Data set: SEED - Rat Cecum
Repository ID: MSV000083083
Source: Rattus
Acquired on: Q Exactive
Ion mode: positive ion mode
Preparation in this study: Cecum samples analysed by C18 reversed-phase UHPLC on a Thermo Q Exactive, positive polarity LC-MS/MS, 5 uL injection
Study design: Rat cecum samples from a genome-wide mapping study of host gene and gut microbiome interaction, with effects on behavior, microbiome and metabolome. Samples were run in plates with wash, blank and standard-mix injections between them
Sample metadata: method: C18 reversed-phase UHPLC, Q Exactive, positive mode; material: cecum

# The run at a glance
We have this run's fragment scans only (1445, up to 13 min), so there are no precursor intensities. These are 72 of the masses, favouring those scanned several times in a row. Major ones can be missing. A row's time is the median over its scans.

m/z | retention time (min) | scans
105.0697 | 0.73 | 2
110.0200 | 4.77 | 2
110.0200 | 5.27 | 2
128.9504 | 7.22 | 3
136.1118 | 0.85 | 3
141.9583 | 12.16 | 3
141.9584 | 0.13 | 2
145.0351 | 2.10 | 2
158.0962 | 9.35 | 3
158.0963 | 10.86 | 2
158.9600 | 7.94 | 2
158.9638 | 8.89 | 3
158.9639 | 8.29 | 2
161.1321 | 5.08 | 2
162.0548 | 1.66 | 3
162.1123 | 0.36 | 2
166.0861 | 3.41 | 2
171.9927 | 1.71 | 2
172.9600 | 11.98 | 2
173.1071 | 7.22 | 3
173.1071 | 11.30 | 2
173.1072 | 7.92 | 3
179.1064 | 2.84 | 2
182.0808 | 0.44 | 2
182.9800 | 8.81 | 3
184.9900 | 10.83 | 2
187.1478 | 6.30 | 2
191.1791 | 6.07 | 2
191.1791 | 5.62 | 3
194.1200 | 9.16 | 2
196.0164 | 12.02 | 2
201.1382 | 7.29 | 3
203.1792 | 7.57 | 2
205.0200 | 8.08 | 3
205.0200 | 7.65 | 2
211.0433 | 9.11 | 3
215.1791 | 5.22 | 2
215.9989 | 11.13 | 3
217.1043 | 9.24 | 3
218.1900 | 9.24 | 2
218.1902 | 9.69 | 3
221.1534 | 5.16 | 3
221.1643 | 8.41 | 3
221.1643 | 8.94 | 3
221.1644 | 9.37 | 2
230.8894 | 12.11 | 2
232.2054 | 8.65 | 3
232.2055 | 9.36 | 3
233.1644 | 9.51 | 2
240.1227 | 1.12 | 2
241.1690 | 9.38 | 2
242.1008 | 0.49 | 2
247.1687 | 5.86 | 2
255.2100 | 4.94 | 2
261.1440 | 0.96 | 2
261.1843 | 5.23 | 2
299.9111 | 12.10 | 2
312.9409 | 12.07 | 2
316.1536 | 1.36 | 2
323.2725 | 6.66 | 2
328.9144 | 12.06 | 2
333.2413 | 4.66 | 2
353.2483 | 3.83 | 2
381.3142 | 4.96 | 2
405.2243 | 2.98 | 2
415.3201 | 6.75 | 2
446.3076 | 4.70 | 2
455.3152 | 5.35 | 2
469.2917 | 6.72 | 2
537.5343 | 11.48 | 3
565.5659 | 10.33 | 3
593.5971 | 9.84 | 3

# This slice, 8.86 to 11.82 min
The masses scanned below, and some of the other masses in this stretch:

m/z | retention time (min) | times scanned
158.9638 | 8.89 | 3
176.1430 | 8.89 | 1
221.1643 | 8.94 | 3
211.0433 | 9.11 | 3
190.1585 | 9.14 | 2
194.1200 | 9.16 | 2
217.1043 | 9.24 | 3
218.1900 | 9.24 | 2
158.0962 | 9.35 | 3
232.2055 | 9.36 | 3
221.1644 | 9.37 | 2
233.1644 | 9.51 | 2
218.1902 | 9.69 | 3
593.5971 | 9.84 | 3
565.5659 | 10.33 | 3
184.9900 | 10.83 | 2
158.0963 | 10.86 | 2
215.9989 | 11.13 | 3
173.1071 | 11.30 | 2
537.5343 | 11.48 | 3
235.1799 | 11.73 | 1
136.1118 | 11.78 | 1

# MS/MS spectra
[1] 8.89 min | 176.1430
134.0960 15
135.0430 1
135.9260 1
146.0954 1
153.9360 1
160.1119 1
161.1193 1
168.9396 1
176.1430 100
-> Composition C12H18N+; not identified further. Confidence 1.00.
Annotated peaks:
176.1430 precursor
160.1119 C11H14N+ (loss of CH4)
146.0954 C10H12N+ (loss of C2H6)
134.0960 C9H12N+ (loss of C3H6)

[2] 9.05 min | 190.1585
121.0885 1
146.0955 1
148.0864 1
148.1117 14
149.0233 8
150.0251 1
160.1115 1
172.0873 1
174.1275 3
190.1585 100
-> Composition C13H20N+; not identified further. Confidence 1.00.
Annotated peaks:
190.1585 precursor
174.1275 C12H16N+ (loss of CH4)
160.1115 C11H14N+ (loss of C2H6)
148.1117 C10H14N+ (loss of C3H6)
146.0955 C10H12N+ (loss of C3H8)

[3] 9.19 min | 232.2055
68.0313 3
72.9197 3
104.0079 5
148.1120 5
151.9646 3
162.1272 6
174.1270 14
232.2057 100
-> Composition C16H26N+; not identified further. Confidence 1.00.
Annotated peaks:
232.2057 precursor
174.1270 C12H16N+ (loss of C4H10)
162.1272 C11H16N+ (loss of C5H10)
148.1120 C10H14N+ (loss of C6H12)

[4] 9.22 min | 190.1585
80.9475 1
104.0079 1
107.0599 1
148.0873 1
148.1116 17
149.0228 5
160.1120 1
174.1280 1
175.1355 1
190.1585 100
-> Composition C13H20N+; not identified further. Confidence 1.00.
Annotated peaks:
190.1585 precursor
174.1280 C12H16N+ (loss of CH4)
160.1120 C11H14N+ (loss of C2H6)
148.1116 C10H14N+ (loss of C3H6)
Structure candidates for C13H19N [M+H]+, most likely first:
4% 3,3-dimethyl-6-propan-2-yl-1,2-dihydroindole, CC(C)c1ccc2c(c1)NCC2(C)C
4% 2-methyl-8-propan-2-yl-1,2,3,4-tetrahydroquinoline, CC1CCc2cccc(C(C)C)c2N1
4% 3,3-dimethyl-7-propan-2-yl-1,2-dihydroindole, CC(C)c1cccc2c1NCC2(C)C
88% none of these

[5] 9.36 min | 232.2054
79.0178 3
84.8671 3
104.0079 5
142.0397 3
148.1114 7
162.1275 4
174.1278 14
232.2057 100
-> Composition C16H26N+; not identified further. Confidence 1.00.
Annotated peaks:
232.2057 precursor
174.1278 C12H16N+ (loss of C4H10)
162.1275 C11H16N+ (loss of C5H10)
148.1114 C10H14N+ (loss of C6H12)

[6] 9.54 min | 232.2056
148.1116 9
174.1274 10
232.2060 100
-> Composition C16H26N+; not identified further. Confidence 1.00.
Annotated peaks:
232.2060 precursor
174.1274 C12H16N+ (loss of C4H10)
148.1116 C10H14N+ (loss of C6H12)

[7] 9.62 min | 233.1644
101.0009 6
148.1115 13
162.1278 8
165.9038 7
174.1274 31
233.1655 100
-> Ion C14H21N2O+, likely [M+H]+ of C14H20N2O; structure open. Confidence 0.90.
Annotated peaks:
233.1655 precursor
174.1274 C12H16N+ (loss of C2H5NO)
162.1278 C11H16N+ (loss of C3H5NO)
148.1115 C10H14N+ (loss of C4H7NO)
Structure candidates for C14H20N2O [M+H]+, most likely first:
7% N-[1-(3-phenylpropyl)piperidin-4-ylidene]hydroxylamine, ON=C1CCN(CCCc2ccccc2)CC1
3% N-[(4-phenylpiperidin-4-yl)methyl]acetamide, CC(=O)NCC1(c2ccccc2)CCNCC1
90% none of these

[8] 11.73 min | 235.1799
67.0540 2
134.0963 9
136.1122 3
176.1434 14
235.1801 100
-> Composition C14H23N2O+; not identified further. Confidence 0.99.
Annotated peaks:
235.1801 precursor
176.1434 C12H18N+ (loss of C2H5NO)
136.1122 C9H14N+ (loss of C5H9NO)
134.0963 C9H12N+ (loss of C5H11NO)
67.0540 C5H7+ (loss of C9H16N2O)
Structure candidates for C14H22N2O [M+H]+, most likely first:
15% CC(=O)NCCCCNCCc1ccccc1
85% none of these

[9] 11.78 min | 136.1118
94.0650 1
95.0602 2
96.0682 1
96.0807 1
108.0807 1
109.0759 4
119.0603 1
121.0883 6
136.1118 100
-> Composition C9H14N+; not identified further. Confidence 0.99.
Annotated peaks:
136.1118 precursor
121.0883 C8H11N+•
108.0807 C7H10N+ (loss of C2H4)
96.0807 C6H10N+ (loss of C3H4)
94.0650 C6H8N+ (loss of C3H6)

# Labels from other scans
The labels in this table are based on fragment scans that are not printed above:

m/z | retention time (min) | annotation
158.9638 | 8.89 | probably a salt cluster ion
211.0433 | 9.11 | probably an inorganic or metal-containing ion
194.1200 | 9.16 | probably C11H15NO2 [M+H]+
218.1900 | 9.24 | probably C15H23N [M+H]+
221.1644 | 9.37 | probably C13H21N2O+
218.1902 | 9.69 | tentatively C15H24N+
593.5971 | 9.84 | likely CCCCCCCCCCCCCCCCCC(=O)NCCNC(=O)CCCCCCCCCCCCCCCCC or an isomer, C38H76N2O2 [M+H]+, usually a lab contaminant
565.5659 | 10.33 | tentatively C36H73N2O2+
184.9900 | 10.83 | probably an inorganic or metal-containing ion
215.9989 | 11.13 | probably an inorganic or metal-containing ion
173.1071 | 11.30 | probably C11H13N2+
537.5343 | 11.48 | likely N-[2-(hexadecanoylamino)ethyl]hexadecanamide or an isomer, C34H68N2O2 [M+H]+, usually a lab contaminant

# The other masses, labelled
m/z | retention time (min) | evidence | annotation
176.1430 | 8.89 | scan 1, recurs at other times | C12H18N+ (perhaps background, or a peak's tail)
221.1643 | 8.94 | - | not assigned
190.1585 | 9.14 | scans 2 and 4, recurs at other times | C13H20N+ (perhaps background, or a peak's tail)
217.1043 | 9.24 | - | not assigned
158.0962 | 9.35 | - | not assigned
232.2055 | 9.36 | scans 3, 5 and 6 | C16H26N+
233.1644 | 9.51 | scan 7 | probably C14H20N2O [M+H]+
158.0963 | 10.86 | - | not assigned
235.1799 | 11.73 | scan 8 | C14H23N2O+
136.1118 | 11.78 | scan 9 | C9H14N+